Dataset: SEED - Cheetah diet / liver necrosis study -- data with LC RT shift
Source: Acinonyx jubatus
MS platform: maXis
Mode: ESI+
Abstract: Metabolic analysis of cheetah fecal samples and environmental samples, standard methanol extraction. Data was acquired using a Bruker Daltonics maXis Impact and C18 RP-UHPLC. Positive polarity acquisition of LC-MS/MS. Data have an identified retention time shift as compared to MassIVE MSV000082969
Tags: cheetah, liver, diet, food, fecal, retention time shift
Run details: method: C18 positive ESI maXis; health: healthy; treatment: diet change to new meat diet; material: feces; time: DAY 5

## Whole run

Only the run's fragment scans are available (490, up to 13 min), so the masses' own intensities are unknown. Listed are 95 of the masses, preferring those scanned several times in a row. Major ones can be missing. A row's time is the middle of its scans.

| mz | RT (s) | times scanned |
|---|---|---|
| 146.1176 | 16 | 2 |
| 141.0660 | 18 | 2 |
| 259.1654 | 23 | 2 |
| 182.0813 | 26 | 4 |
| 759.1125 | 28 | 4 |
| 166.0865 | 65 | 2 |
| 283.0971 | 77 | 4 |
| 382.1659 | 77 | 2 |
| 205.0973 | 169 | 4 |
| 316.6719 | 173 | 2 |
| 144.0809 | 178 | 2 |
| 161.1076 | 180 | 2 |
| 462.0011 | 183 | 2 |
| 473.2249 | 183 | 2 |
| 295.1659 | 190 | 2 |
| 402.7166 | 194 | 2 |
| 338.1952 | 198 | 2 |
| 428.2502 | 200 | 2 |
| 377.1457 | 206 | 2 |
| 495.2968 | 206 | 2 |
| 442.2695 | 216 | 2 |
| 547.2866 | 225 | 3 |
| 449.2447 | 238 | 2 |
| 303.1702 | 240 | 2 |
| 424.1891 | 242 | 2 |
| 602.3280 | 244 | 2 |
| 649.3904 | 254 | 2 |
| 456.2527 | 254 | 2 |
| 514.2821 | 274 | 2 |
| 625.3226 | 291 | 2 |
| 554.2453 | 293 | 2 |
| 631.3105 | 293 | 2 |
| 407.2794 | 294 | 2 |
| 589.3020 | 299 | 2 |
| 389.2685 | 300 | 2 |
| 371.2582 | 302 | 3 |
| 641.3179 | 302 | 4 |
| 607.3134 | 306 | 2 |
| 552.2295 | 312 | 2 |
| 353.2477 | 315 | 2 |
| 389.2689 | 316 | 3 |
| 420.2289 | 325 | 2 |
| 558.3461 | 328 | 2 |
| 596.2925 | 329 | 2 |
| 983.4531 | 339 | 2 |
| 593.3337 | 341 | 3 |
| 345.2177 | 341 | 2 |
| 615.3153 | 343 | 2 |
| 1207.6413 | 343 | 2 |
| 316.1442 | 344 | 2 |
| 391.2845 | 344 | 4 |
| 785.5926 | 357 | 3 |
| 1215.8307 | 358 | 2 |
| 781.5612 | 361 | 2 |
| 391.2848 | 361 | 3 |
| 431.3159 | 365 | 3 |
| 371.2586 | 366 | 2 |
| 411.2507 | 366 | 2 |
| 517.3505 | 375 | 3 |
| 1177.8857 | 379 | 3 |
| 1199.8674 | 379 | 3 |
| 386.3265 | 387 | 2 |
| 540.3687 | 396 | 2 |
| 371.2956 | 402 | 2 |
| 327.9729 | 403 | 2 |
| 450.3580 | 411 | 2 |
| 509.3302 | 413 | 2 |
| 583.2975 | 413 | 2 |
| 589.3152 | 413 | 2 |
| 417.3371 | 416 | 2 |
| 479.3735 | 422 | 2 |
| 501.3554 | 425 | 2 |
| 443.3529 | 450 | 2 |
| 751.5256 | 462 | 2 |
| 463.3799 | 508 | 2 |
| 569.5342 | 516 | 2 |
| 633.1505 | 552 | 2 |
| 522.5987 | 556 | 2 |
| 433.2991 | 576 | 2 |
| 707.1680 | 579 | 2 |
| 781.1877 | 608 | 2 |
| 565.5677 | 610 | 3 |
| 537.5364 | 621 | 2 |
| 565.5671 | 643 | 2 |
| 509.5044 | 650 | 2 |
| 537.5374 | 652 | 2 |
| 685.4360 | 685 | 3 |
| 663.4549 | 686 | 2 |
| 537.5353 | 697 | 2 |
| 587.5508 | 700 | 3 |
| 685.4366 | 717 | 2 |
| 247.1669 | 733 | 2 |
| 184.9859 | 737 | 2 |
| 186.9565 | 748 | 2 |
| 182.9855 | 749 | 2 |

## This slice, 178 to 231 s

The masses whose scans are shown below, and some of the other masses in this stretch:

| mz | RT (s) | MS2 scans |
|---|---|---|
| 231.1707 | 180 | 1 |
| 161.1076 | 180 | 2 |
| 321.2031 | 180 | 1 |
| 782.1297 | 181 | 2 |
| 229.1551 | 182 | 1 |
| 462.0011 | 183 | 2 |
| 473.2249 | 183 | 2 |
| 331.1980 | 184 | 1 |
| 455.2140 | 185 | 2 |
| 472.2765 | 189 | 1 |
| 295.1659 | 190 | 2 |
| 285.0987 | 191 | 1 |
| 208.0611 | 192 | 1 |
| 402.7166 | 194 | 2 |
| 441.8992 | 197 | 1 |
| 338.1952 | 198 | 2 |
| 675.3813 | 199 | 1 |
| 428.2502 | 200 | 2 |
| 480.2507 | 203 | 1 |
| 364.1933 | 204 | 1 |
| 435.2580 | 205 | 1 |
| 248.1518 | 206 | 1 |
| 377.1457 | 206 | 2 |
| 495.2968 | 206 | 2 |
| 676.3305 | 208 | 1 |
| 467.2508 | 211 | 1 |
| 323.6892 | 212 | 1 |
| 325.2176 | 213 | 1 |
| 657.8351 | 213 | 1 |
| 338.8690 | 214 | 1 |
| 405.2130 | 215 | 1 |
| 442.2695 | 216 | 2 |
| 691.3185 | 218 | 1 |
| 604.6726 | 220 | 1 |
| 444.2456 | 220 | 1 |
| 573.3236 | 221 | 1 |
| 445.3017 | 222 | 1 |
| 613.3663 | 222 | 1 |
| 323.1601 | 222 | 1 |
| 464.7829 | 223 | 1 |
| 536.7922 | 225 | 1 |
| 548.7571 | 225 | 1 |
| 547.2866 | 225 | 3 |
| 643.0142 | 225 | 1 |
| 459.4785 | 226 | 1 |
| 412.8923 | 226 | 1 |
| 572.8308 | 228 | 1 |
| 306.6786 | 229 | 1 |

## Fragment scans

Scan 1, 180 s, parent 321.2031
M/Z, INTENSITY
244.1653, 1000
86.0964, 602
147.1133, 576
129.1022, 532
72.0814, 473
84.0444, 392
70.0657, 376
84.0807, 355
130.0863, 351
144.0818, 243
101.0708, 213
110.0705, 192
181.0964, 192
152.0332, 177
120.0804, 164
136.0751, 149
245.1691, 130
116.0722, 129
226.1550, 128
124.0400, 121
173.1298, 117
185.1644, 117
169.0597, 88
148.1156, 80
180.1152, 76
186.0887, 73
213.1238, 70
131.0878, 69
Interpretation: Small ions: 147.1133 C6H15N2O2+, 129.1022 C6H13N2O+, 86.0964 C5H12N+, 84.0444 C4H6NO+, 72.0814 C4H10N+.

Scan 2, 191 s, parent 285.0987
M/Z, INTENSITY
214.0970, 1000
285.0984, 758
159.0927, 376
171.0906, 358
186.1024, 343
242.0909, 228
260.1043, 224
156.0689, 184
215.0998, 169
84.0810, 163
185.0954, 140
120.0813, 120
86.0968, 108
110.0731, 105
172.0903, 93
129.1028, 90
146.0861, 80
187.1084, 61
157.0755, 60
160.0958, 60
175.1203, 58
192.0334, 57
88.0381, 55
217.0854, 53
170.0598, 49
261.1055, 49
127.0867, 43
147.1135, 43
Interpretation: Peaks explained: 214.0970 C12H12N3O+, 159.0927 C10H11N2+. Best ion formula, uncertain: C14H13N4O3+. Estimated probability 0.69.

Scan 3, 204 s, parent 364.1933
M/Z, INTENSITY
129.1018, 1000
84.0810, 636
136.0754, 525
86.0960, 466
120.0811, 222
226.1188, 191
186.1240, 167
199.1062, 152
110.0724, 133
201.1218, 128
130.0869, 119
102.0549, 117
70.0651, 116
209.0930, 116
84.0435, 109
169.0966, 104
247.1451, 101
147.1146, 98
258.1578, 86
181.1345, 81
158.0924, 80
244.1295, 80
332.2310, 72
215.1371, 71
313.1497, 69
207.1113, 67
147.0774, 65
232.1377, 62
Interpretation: Small ions: 130.0869 C6H12NO2+, 120.0811 C8H10N+, 102.0549 C4H8NO2+, 86.0960 C5H12N+, 84.0810 C5H10N+.

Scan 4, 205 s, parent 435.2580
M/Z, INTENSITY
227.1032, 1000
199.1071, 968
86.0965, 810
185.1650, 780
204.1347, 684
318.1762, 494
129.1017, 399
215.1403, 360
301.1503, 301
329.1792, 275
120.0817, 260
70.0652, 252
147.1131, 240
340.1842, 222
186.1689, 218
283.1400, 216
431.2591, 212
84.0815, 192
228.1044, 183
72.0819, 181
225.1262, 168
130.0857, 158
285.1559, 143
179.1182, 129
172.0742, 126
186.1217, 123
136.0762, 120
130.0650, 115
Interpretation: Likely formula C20H36N4O5 ([M+Na]+, ion C20H36N4NaO5+). This ion alone may not settle the call. Estimated probability 0.87.

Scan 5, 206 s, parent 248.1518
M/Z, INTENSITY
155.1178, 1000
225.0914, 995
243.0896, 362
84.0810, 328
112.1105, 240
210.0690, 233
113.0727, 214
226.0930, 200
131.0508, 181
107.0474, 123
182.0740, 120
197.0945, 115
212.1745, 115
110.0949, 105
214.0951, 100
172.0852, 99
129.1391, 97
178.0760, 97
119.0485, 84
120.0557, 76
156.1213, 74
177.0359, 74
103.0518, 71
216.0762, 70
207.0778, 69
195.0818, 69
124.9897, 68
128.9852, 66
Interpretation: Losses from the precursor: HCl to 212.1745. Small ions: 155.1178 C8H15N2O+, 129.1391 C7H17N2+, 120.0557 C6H6N3+, 84.0810 C5H10N+.

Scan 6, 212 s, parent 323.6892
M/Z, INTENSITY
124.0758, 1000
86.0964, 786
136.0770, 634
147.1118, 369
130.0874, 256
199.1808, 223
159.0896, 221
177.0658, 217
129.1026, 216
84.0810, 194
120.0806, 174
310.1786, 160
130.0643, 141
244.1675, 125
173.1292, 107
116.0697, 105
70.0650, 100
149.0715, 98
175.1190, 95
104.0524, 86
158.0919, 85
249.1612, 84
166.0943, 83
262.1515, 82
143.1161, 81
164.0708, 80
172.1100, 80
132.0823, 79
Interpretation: Small ions: 120.0806 C8H10N+, 86.0964 C5H12N+, 84.0810 C5H10N+, 70.0650 C4H8N+.

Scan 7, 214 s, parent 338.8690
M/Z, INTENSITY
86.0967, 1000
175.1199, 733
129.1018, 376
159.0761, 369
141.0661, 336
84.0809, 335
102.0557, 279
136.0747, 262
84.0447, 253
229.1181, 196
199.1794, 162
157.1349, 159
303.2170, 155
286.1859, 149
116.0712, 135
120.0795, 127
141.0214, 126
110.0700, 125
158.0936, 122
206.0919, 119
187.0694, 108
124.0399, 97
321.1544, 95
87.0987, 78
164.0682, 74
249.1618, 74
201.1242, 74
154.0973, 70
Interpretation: Small ions: 116.0712 C5H10NO2+, 102.0557 C4H8NO2+, 86.0967 C5H12N+, 84.0809 C5H10N+, 84.0447 C4H6NO+.

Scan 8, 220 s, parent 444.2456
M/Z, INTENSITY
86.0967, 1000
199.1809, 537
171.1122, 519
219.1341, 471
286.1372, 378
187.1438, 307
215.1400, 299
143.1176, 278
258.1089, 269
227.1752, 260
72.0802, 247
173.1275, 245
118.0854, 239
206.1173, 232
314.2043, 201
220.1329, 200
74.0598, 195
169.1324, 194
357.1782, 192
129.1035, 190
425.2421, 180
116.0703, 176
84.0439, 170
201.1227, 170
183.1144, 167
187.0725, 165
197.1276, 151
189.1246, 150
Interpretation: Small ions: 116.0703 C5H10NO2+, 86.0967 C5H12N+, 84.0439 C4H6NO+, 74.0598 C3H8NO+, 72.0802 C4H10N+.

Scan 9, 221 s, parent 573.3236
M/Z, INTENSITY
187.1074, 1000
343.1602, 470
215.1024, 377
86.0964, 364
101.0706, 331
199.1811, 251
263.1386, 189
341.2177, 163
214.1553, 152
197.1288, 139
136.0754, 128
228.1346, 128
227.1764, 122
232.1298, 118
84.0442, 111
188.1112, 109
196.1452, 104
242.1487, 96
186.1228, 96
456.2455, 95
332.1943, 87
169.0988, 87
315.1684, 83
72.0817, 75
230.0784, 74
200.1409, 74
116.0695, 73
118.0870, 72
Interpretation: Peaks explained: 343.1602 C14H23N4O6+, 215.1024 C9H15N2O4+, 187.1074 C8H15N2O3+. Likely formula C25H44N6O9 ([M+H]+, ion C25H45N6O9+). Estimated probability 0.89.
Possible structures for C25H44N6O9 [M+H]+ (probability): CC(C)CC(NC(=O)C(CCC(N)=O)NC(=O)C(NC(=O)C(N)CC(=O)O)C(C)C)C(=O)NC(C(=O)O)C(C)C (in silico) (7%) | CCC(C)C(NC(=O)C(CCC(N)=O)NC(=O)C(NC(=O)C(N)CC(=O)O)C(C)C)C(=O)NC(C(=O)O)C(C)C (in silico) (4%) | none of these (89%)

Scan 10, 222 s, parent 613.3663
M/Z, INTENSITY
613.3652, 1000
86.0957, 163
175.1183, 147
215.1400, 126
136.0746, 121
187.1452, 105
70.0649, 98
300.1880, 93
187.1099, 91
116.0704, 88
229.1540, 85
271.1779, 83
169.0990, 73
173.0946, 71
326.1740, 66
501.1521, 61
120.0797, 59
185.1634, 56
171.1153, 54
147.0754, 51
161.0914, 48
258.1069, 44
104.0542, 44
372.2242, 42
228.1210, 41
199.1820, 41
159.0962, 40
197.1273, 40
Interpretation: Likely formula C27H48N8O8 ([M+H]+, ion C27H49N8O8+). This scan alone may not settle the call. Estimated probability 0.85.

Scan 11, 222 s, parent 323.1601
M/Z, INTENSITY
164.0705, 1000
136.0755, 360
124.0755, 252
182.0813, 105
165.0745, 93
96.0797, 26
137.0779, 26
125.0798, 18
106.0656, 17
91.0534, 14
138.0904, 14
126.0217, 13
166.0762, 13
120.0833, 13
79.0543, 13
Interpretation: Assigned ions: 164.0705 C9H10NO2+, 136.0755 C8H10NO+, 124.0755 C7H10NO+. Best ion formula, uncertain: C16H23N2O5+. Estimated probability 0.51.

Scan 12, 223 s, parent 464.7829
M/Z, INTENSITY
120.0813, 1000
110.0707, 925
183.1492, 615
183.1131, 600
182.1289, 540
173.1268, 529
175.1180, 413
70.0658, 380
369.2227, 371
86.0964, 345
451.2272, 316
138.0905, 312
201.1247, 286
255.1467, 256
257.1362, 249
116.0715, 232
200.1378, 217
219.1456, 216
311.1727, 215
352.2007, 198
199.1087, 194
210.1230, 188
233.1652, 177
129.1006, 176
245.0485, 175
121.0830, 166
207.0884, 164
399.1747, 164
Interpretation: Small ions: 120.0813 C8H10N+, 110.0707 C5H8N3+, 86.0964 C5H12N+, 70.0658 C4H8N+.

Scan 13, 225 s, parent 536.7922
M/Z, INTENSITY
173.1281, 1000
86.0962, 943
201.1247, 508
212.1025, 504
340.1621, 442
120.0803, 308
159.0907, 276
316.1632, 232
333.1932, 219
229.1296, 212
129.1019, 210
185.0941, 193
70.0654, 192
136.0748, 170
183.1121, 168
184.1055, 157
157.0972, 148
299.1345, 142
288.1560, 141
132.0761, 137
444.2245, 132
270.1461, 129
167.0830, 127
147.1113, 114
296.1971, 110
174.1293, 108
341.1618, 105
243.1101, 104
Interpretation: Small ions: 157.0972 C7H13N2O2+, 120.0803 C8H10N+, 86.0962 C5H12N+, 70.0654 C4H8N+.

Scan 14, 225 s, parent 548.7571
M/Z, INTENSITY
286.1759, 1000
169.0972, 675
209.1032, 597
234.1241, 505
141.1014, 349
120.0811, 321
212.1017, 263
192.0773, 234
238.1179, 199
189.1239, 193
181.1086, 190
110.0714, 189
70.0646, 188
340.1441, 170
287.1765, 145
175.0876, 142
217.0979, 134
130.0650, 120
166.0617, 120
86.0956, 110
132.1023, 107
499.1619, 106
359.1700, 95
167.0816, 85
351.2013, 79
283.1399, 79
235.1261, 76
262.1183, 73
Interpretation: Small ions: 169.0972 C8H13N2O2+, 130.0650 C9H8N+, 120.0811 C8H10N+, 110.0714 C5H8N3+, 70.0646 C4H8N+.

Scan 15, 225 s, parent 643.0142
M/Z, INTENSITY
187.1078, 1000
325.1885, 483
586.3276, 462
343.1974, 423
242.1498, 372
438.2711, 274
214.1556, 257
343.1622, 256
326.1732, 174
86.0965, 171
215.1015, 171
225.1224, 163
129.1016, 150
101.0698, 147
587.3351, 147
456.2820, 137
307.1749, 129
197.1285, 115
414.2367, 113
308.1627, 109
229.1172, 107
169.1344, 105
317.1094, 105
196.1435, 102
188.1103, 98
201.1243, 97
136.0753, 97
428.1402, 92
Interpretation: Small ions: 86.0965 C5H12N+.

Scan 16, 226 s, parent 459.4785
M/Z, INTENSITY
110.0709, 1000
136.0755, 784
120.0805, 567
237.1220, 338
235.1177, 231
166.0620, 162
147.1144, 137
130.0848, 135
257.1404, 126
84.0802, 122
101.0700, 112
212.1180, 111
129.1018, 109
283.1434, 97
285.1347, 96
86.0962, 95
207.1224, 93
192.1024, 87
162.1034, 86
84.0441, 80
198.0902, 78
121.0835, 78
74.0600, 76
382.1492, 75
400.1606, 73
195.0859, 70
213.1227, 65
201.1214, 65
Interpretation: Small ions: 136.0755 C8H10NO+, 120.0805 C8H10N+, 110.0709 C5H8N3+, 86.0962 C5H12N+, 84.0802 C5H10N+.

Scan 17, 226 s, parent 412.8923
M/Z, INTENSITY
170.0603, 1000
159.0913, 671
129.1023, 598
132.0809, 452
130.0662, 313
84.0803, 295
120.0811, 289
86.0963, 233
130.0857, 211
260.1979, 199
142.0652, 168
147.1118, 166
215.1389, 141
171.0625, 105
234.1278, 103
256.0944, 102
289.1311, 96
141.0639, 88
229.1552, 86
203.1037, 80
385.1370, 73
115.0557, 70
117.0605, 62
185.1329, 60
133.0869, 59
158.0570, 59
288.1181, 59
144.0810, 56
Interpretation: Small ions: 159.0913 C10H11N2+, 132.0809 C9H10N+, 129.1023 C6H13N2O+, 120.0811 C8H10N+, 84.0803 C5H10N+.

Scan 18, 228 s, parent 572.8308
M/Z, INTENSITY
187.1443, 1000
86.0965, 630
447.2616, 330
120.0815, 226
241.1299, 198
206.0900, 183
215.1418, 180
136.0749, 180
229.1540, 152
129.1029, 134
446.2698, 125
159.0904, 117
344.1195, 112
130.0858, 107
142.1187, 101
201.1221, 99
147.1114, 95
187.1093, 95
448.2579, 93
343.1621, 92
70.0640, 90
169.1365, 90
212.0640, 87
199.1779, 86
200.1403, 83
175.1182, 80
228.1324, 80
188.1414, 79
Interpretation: Small ions: 129.1029 C6H13N2O+, 120.0815 C8H10N+, 86.0965 C5H12N+.

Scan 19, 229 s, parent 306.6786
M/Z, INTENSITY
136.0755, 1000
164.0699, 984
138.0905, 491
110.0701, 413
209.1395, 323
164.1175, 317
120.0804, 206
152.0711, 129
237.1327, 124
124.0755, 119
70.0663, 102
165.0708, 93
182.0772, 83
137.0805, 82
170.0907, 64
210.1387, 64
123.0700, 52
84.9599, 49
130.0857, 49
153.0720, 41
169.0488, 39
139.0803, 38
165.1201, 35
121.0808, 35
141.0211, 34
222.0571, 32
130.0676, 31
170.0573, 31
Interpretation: Unknown.

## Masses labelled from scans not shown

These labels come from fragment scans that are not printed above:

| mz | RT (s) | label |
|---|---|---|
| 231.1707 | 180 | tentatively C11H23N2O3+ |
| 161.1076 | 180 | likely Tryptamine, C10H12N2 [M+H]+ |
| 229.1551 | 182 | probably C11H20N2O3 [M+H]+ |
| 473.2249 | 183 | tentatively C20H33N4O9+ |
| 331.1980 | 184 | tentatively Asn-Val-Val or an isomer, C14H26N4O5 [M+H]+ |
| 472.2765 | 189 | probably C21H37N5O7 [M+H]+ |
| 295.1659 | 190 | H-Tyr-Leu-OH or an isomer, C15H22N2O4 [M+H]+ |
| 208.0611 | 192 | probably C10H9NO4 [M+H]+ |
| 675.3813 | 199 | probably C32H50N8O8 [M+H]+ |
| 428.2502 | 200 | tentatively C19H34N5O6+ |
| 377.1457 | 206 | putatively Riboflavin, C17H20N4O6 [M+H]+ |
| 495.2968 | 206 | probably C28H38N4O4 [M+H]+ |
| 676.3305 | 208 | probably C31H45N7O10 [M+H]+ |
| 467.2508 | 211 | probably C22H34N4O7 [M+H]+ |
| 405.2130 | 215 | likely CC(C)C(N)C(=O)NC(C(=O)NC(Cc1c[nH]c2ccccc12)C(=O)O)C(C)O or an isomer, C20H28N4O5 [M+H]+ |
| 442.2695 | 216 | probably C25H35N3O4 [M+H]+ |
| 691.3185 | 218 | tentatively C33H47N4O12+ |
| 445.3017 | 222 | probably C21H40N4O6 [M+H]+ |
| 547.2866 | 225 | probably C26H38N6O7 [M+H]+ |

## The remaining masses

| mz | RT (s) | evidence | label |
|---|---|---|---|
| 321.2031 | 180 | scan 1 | unknown |
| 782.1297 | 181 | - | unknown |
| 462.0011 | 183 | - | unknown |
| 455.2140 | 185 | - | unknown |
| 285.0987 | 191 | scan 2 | tentatively C14H13N4O3+ |
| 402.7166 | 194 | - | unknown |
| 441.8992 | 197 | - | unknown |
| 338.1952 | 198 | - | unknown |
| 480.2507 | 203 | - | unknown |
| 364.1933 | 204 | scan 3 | unknown |
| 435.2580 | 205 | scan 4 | probably C20H36N4O5 [M+Na]+ |
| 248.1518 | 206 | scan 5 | unknown |
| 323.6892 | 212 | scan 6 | unknown |
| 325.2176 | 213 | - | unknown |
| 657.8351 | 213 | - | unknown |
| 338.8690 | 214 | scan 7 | unknown |
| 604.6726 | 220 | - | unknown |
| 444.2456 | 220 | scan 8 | unknown |
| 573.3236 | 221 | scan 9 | probably C25H44N6O9 [M+H]+ |
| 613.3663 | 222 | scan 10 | probably C27H48N8O8 [M+H]+ |
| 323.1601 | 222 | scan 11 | tentatively C16H23N2O5+ |
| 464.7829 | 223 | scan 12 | unknown |
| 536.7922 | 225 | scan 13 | unknown |
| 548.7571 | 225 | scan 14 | unknown |
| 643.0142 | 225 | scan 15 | unknown |
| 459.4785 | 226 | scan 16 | unknown |
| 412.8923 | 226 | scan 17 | unknown |
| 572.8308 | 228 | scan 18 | unknown |
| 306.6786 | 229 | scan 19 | unknown |